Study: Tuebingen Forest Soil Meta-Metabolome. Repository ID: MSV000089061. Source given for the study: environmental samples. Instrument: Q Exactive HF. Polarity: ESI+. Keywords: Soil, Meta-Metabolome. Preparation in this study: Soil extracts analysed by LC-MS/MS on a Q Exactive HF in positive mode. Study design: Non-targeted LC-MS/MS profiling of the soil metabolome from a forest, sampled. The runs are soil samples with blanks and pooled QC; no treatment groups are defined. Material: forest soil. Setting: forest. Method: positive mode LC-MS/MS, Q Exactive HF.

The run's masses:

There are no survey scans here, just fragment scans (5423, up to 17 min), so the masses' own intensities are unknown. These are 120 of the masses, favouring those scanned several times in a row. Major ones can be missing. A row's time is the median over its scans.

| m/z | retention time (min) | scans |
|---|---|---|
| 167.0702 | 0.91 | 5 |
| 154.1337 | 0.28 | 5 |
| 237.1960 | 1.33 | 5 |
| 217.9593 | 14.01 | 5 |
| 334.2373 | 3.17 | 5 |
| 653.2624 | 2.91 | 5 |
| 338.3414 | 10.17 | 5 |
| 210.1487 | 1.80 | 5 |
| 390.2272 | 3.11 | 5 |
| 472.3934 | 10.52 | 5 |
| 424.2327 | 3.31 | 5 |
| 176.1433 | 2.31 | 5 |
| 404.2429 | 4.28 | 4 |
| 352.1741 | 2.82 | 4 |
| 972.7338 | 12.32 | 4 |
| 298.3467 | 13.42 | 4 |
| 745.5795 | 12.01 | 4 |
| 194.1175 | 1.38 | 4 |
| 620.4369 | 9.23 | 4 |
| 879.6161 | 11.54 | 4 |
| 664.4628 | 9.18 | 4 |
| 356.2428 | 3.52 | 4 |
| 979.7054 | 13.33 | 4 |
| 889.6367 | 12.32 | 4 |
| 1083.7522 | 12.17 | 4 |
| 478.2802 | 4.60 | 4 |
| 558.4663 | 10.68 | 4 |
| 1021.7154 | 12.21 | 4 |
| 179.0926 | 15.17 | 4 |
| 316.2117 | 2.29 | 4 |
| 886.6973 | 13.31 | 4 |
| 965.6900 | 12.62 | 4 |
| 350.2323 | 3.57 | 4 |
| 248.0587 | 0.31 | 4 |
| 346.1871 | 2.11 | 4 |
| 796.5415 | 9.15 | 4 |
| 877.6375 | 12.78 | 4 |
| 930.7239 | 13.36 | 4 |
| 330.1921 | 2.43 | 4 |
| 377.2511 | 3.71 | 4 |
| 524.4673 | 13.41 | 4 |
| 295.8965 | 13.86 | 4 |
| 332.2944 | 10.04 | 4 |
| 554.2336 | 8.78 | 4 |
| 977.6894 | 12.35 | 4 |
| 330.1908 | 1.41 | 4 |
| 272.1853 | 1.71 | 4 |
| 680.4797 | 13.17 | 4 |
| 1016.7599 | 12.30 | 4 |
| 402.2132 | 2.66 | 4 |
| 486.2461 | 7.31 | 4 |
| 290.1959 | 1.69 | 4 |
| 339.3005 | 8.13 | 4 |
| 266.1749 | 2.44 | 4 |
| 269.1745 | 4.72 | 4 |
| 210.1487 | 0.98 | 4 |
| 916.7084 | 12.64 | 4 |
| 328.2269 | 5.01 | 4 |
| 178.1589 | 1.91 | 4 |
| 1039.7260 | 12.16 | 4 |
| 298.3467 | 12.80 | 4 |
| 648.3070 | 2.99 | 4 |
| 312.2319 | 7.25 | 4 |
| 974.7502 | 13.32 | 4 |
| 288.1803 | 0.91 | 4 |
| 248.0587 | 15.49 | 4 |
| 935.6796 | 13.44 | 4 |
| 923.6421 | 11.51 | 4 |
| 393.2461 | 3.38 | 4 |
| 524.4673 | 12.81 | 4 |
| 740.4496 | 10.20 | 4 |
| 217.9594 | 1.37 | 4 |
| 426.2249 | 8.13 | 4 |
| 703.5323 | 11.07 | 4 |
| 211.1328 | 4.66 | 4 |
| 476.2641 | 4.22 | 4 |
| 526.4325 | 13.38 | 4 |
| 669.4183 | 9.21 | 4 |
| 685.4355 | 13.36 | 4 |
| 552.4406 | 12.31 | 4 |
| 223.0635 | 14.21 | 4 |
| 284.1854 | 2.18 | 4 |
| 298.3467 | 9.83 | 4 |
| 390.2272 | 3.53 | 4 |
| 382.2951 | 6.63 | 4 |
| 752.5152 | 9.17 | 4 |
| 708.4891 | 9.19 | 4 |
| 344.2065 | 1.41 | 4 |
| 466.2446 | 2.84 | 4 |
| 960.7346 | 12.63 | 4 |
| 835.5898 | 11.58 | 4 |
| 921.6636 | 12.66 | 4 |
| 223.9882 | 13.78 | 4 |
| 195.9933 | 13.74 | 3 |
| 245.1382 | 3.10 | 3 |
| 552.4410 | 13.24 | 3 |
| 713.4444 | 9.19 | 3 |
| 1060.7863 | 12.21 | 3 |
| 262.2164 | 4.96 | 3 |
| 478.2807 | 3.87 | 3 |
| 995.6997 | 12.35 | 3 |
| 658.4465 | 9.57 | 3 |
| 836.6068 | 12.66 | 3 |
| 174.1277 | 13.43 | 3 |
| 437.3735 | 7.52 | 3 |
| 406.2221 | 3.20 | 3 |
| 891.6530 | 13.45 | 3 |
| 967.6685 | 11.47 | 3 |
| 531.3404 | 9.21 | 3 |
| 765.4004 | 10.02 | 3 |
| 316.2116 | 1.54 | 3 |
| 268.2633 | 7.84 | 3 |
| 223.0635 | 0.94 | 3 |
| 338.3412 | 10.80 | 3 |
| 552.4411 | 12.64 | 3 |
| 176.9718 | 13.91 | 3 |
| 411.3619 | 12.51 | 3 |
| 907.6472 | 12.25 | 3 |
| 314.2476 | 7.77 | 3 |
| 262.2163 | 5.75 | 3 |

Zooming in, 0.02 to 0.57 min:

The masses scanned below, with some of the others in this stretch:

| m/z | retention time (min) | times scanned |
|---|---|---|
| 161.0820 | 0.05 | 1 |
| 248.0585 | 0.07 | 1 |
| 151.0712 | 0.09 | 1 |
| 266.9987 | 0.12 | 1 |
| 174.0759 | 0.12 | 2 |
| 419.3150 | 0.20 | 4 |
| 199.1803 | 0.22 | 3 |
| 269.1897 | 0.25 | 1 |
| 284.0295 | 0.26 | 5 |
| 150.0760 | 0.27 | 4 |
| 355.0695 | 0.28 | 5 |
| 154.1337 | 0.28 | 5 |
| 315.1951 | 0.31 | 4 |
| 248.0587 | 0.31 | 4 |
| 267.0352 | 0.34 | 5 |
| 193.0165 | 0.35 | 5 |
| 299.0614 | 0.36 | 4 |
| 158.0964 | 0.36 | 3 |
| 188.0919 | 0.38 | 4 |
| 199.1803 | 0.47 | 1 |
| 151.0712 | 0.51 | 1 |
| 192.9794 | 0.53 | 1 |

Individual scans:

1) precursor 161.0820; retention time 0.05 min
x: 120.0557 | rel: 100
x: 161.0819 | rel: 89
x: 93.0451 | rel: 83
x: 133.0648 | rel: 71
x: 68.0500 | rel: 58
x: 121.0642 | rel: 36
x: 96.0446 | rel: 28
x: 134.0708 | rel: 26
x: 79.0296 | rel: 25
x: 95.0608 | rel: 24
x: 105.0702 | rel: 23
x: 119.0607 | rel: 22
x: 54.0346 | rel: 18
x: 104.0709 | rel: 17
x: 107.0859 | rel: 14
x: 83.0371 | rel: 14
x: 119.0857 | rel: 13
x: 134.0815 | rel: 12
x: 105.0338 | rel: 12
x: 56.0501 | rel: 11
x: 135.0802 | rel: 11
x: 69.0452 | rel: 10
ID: The ion is C8H9N4+.
Assigned peaks:
- 161.0819: precursor
- 135.0802: C7H9N3+•
- 121.0642: C6H7N3+•
- 120.0557: C6H6N3+ (C2H3N lost)
- 119.0607: C7H7N2+ (CH2N2 lost)
- 95.0608: C5H7N2+ (C3H2N2 lost)
- 93.0451: C5H5N2+ (C3H4N2 lost)
- 79.0296: C4H3N2+ (C4H6N2 lost)
- 69.0452: C3H5N2+ (C5H4N2 lost)
- 68.0500: C4H6N+ (C4H3N3 lost)
- 56.0501: C3H6N+
- 54.0346: C3H4N+

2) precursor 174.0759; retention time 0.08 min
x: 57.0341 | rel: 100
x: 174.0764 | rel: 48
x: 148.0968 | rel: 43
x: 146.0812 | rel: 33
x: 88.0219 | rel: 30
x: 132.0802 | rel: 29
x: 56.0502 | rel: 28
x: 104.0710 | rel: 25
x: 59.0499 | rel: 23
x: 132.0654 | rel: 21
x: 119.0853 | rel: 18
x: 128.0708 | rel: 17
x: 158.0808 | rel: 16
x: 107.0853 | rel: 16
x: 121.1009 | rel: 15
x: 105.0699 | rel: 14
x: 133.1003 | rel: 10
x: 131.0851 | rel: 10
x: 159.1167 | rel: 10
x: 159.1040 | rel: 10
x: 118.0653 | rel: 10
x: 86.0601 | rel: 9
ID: The ion is C7H12NO4+.
Ranked candidates for C7H11NO4 [M+H]+:
- 0.12 2-(2-oxobutanoylamino)propanoic acid, CCC(=O)C(=O)NC(C)C(=O)O
- 0.88 not listed
Assigned peaks:
- 174.0764: precursor
- 146.0812: C6H12NO3+ (CO lost)
- 132.0654: C5H10NO3+ (C2H2O lost)
- 128.0708: C6H10NO2+ (CH2O2 lost)
- 104.0710: C4H10NO2+ (C3H2O2 lost)
- 86.0601: C4H8NO+ (C3H4O3 lost)
- 59.0499: C3H7O+
- 57.0341: C3H5O+
- 56.0502: C3H6N+

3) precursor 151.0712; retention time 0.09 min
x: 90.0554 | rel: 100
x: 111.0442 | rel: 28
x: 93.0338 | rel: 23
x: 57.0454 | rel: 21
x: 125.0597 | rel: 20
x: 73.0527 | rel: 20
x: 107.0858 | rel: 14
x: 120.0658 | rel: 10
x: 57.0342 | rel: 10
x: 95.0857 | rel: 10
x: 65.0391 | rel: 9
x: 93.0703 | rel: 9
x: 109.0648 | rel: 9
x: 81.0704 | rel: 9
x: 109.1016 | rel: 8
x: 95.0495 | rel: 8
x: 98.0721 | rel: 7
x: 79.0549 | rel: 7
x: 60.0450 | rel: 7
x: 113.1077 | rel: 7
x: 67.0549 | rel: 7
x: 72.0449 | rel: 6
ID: Ion formula probably C4H11N2O4+.
Assigned peaks:
- 90.0554: C3H8NO2+ (CH3NO2 lost)
- 72.0449: C3H6NO+ (CH5NO3 lost)
- 60.0450: C2H6NO+ (C2H5NO3 lost)
- 57.0454: C2H5N2+ (C2H6O4 lost)
- 57.0342: C3H5O+ (CH6N2O3 lost)

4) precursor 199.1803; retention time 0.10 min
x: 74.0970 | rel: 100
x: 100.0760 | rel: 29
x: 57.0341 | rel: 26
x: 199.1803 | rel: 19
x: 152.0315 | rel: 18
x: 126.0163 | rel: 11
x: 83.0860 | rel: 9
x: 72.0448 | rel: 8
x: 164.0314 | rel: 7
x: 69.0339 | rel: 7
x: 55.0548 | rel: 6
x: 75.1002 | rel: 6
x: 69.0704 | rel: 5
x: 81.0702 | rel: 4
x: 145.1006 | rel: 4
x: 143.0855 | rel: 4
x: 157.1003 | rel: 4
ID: Likely formula C11H22N2O ([M+H]+, ion C11H23N2O+). Likely class: Organic carbonic acids and derivatives.
Ranked candidates for C11H22N2O [M+H]+:
- 0.20 3-cyclohexyl-1,1-diethylurea, CCN(CC)C(=O)NC1CCCCC1
- 0.80 not listed
Assigned peaks:
- 199.1803: precursor
- 100.0760: C5H10NO+ (C6H13N lost)
- 83.0860: C6H11+
- 81.0702: C6H9+
- 74.0970: C4H12N+
- 72.0448: C3H6NO+
- 69.0704: C5H9+
- 69.0339: C4H5O+
- 57.0341: C3H5O+
- 55.0548: C4H7+

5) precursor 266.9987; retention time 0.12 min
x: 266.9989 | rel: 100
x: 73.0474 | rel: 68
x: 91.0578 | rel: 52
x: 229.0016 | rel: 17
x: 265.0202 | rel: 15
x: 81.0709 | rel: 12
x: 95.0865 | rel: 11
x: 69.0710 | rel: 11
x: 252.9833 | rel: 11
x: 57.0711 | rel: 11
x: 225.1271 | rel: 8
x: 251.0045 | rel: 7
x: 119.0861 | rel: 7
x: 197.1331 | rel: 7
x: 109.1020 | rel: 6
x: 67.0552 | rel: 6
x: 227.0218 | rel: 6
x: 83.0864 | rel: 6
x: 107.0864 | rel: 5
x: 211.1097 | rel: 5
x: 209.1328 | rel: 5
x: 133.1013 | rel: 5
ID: No annotation.

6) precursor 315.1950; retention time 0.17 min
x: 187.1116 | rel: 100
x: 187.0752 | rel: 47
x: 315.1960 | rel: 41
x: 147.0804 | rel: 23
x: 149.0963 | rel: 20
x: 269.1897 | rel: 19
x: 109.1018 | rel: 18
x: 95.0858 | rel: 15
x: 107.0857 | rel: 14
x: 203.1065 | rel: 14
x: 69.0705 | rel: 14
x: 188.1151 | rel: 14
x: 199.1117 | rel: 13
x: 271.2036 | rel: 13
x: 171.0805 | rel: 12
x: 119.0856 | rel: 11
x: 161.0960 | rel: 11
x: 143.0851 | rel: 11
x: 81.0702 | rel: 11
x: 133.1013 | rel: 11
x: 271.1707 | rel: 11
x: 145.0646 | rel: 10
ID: The ion is C20H27O3+. Likely class: Prenol lipids.
Assigned peaks:
- 315.1960: precursor
- 269.1897: C19H25O+ (CH2O2 lost)
- 203.1065: C13H15O2+
- 199.1117: C14H15O+
- 187.1116: C13H15O+
- 187.0752: C12H11O2+
- 171.0805: C12H11O+
- 161.0960: C11H13O+
- 149.0963: C10H13O+
- 147.0804: C10H11O+
- 145.0646: C10H9O+
- 143.0851: C11H11+
- 119.0856: C9H11+
- 109.1018: C8H13+
- 107.0857: C8H11+
- 95.0858: C7H11+
- 81.0702: C6H9+
- 69.0705: C5H9+

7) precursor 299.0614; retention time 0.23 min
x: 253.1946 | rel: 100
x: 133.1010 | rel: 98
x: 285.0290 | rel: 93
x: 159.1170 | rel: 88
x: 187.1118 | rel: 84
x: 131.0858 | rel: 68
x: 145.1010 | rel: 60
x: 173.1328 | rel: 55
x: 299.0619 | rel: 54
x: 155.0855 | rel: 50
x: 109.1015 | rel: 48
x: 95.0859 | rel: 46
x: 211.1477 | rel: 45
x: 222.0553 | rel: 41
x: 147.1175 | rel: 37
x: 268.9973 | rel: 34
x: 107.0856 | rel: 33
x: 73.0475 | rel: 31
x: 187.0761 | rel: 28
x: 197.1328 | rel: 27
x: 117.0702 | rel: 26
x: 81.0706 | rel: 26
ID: Small ions: 95.0859 C7H11+.

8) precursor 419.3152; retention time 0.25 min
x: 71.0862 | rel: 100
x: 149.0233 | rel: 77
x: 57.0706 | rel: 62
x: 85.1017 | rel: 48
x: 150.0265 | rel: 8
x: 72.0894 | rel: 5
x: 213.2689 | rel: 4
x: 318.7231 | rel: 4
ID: Likely formula C26H42O4 ([M+H]+, ion C26H43O4+). Likely class: Benzene and substituted derivatives.
Assigned peaks:
- 149.0233: C8H5O3+
- 85.1017: C6H13+
- 71.0862: C5H11+
- 57.0706: C4H9+

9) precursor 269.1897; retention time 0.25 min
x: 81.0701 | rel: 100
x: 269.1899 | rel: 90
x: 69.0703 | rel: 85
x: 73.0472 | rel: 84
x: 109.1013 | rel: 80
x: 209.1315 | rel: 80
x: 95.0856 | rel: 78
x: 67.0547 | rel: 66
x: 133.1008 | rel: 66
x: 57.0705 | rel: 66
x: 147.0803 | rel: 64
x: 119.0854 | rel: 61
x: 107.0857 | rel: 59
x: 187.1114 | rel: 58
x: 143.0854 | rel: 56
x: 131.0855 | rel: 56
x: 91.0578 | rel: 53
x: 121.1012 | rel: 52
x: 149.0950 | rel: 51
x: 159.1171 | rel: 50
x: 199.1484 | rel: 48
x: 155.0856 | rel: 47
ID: The ion is C19H25O+. Possibly formed in the source.
Assigned peaks:
- 269.1899: precursor
- 199.1484: C15H19+ (C4H6O lost)
- 187.1114: C13H15O+ (C6H10 lost)
- 155.0856: C12H11+
- 147.0803: C10H11O+
- 143.0854: C11H11+
- 119.0854: C9H11+
- 109.1013: C8H13+
- 107.0857: C8H11+
- 95.0856: C7H11+
- 81.0701: C6H9+
- 69.0703: C5H9+
- 67.0547: C5H7+
- 57.0705: C4H9+

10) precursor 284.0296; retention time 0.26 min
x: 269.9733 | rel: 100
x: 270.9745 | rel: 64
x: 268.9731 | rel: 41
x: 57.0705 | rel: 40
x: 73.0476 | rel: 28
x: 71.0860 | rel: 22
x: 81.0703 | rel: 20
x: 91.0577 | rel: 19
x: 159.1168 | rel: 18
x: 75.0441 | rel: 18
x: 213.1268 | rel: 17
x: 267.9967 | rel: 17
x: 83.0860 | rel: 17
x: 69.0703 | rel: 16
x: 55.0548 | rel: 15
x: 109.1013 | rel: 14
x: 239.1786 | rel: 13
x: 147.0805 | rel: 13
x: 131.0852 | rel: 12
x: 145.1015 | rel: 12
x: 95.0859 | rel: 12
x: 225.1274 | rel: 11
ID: Small ions: 83.0860 C6H11+, 81.0703 C6H9+, 75.0441 C3H7O2+, 71.0860 C5H11+, 69.0703 C5H9+, 55.0548 C4H7+.

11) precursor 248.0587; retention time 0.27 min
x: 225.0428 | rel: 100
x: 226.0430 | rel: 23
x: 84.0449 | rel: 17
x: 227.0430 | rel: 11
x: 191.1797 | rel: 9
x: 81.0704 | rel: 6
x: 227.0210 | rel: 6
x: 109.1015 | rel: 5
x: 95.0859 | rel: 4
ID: Reads as siloxane background ion.

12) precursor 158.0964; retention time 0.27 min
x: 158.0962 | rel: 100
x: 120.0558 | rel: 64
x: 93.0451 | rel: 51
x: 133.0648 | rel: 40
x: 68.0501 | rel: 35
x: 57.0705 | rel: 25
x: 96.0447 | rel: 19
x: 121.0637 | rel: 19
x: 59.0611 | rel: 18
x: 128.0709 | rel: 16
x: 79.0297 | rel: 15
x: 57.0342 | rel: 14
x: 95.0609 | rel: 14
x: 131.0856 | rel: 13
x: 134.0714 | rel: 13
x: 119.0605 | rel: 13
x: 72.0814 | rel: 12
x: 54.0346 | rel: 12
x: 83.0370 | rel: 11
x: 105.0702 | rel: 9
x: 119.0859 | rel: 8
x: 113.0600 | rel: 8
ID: Small ions: 119.0859 C9H11+, 105.0702 C8H9+.

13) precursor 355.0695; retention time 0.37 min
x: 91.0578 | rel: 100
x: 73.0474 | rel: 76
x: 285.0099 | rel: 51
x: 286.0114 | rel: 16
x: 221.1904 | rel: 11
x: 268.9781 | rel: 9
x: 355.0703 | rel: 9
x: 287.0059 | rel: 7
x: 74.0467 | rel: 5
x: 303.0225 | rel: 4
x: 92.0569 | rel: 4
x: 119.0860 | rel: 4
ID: Reads as siloxane background ion.

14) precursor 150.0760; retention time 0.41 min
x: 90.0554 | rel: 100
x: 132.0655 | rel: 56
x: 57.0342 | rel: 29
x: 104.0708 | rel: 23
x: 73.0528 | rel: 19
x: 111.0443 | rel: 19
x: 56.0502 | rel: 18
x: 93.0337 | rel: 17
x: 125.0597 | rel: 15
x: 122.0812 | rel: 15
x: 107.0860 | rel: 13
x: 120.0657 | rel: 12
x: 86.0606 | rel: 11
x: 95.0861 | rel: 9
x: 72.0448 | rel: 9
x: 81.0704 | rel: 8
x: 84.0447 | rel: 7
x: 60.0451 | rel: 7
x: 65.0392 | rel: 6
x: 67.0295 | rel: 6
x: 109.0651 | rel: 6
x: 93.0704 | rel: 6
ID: The ion is C5H12NO4+.
Assigned peaks:
- 132.0655: C5H10NO3+ (H2O lost)
- 122.0812: C4H12NO3+ (CO lost)
- 120.0657: C4H10NO3+ (CH2O lost)
- 104.0708: C4H10NO2+ (CH2O2 lost)
- 90.0554: C3H8NO2+ (C2H4O2 lost)
- 86.0606: C4H8NO+ (CH2O2 + H2O lost)
- 84.0447: C4H6NO+
- 72.0448: C3H6NO+ (C2H6O3 lost)
- 60.0451: C2H6NO+ (C3H6O3 lost)
- 57.0342: C3H5O+ (C2H7NO3 lost)
- 56.0502: C3H6N+ (C2H6O4 lost)

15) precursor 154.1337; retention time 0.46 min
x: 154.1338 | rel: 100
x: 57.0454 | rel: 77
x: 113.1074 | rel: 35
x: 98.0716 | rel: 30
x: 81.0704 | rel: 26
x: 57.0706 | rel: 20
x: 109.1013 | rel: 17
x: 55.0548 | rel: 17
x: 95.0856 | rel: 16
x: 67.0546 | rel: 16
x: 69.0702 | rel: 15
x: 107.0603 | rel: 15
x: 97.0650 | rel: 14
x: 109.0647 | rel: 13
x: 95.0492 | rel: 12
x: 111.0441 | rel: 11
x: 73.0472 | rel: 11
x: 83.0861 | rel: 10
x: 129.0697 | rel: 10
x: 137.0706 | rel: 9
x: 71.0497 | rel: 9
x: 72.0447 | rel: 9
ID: Ion formula probably C8H16N3+.
Assigned peaks:
- 154.1338: precursor
- 113.1074: C6H13N2+ (C2H3N lost)
- 98.0716: C4H8N3+ (C4H8 lost)
- 95.0856: C7H11+ (CH5N3 lost)
- 83.0861: C6H11+ (C2H5N3 lost)
- 81.0704: C6H9+ (C2H7N3 lost)
- 69.0702: C5H9+ (C3H7N3 lost)
- 67.0546: C5H7+ (C3H9N3 lost)
- 57.0706: C4H9+ (C4H7N3 lost)
- 57.0454: C2H5N2+ (C6H11N lost)
- 55.0548: C4H7+ (C4H9N3 lost)

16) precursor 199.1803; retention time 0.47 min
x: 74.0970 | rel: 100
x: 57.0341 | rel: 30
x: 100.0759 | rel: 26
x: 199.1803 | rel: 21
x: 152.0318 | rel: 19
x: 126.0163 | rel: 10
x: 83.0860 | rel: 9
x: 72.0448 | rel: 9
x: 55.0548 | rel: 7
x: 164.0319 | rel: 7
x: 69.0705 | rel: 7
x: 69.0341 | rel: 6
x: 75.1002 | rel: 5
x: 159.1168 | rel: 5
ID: Likely formula C11H22N2O ([M+H]+, ion C11H23N2O+). Likely class: Organic carbonic acids and derivatives.
Ranked candidates for C11H22N2O [M+H]+:
- 0.20 3-cyclohexyl-1,1-diethylurea, CCN(CC)C(=O)NC1CCCCC1
- 0.80 not listed
Assigned peaks:
- 199.1803: precursor
- 100.0759: C5H10NO+ (C6H13N lost)
- 83.0860: C6H11+
- 74.0970: C4H12N+
- 72.0448: C3H6NO+
- 69.0705: C5H9+
- 69.0341: C4H5O+
- 57.0341: C3H5O+
- 55.0548: C4H7+

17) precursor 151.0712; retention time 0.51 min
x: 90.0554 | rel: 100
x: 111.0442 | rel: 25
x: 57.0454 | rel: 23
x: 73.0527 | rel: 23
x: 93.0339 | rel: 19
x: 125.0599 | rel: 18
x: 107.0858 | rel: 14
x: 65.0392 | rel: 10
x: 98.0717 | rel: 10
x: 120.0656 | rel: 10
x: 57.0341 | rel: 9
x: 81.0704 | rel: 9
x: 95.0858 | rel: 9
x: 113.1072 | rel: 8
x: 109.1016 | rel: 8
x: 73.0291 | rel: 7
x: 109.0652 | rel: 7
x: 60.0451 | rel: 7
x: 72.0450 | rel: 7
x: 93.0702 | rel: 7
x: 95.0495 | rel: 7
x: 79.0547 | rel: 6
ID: Ion formula probably C4H11N2O4+.
Assigned peaks:
- 90.0554: C3H8NO2+ (CH3NO2 lost)
- 73.0291: C3H5O2+ (CH6N2O2 lost)
- 72.0450: C3H6NO+ (CH5NO3 lost)
- 60.0451: C2H6NO+ (C2H5NO3 lost)
- 57.0454: C2H5N2+ (C2H6O4 lost)
- 57.0341: C3H5O+ (CH6N2O3 lost)

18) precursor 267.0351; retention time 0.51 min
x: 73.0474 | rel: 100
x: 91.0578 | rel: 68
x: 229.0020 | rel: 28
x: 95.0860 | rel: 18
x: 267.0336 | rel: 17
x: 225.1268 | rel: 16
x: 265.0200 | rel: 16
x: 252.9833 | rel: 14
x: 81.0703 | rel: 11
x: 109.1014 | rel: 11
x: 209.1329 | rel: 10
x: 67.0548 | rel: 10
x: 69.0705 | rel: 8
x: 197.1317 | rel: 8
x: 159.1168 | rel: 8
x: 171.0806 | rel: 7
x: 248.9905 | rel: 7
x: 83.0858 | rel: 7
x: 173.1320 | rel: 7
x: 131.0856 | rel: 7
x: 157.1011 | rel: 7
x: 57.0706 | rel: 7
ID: No annotation.

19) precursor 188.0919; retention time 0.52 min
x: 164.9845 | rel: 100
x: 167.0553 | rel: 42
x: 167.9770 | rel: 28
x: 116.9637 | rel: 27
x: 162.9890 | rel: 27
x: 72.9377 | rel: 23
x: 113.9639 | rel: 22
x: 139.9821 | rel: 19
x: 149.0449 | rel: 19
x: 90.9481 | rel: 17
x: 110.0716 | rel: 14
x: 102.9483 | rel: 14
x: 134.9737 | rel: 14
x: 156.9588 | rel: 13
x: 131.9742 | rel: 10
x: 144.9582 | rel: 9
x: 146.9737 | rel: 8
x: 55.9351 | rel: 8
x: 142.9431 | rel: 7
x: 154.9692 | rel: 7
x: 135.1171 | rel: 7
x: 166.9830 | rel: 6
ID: Reads as siloxane background ion. A better scan would help confirm this.

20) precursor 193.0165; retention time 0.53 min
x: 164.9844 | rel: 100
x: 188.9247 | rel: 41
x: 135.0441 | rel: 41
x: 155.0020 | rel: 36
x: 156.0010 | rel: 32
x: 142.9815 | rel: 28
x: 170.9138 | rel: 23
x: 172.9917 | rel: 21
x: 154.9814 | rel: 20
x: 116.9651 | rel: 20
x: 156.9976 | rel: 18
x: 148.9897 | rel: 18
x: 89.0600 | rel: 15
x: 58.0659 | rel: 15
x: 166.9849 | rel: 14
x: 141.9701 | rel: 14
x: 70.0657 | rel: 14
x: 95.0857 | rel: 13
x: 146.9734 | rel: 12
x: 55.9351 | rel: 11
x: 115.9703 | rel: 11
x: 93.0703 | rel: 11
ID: Reads as inorganic or metal-containing ion.

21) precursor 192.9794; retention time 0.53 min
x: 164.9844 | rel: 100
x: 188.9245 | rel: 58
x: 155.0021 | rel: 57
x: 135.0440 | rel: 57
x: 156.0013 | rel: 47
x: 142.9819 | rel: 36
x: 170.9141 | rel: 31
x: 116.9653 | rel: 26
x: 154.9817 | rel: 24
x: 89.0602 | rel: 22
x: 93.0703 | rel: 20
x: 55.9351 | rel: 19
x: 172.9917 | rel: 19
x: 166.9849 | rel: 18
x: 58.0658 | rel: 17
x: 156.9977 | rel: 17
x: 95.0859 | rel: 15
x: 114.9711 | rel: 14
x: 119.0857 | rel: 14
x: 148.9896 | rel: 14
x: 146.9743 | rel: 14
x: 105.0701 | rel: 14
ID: Reads as inorganic or metal-containing ion. A better scan would help confirm this.

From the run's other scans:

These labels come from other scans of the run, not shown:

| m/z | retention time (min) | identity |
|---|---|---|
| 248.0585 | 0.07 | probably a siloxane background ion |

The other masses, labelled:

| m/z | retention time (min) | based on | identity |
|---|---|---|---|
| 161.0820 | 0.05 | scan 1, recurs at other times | C8H9N4+ (perhaps background, or a peak's tail) |
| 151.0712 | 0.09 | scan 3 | tentatively C4H11N2O4+ |
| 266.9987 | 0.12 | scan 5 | unknown |
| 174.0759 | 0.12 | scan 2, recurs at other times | C7H12NO4+ (perhaps background, or a peak's tail) |
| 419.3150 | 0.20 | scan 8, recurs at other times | probably C26H42O4 [M+H]+ (perhaps background, or a peak's tail) |
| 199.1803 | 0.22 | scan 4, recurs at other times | probably C11H22N2O [M+H]+ (perhaps background, or a peak's tail) |
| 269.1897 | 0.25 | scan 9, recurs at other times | C19H25O+ (perhaps background, or a peak's tail) |
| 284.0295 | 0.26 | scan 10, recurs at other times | unknown (perhaps background, or a peak's tail) |
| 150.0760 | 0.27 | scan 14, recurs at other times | C5H12NO4+ (perhaps background, or a peak's tail) |
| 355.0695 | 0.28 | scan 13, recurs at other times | probably a siloxane background ion (perhaps background, or a peak's tail) |
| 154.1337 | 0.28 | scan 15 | tentatively C8H16N3+ |
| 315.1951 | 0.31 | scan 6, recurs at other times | C20H27O3+ (perhaps background, or a peak's tail) |
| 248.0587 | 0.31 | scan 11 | probably a siloxane background ion |
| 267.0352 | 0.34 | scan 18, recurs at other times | unknown (perhaps background, or a peak's tail) |
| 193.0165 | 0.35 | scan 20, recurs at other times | probably an inorganic or metal-containing ion (perhaps background, or a peak's tail) |
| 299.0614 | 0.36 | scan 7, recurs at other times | unknown (perhaps background, or a peak's tail) |
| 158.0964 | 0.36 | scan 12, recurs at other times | unknown (perhaps background, or a peak's tail) |
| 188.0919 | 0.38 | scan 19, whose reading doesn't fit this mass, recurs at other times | unknown (perhaps background, or a peak's tail) |
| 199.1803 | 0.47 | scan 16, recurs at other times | probably C11H22N2O [M+H]+ (perhaps background, or a peak's tail) |
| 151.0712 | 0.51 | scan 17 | tentatively C4H11N2O4+ |
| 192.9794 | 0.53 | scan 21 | probably an inorganic or metal-containing ion |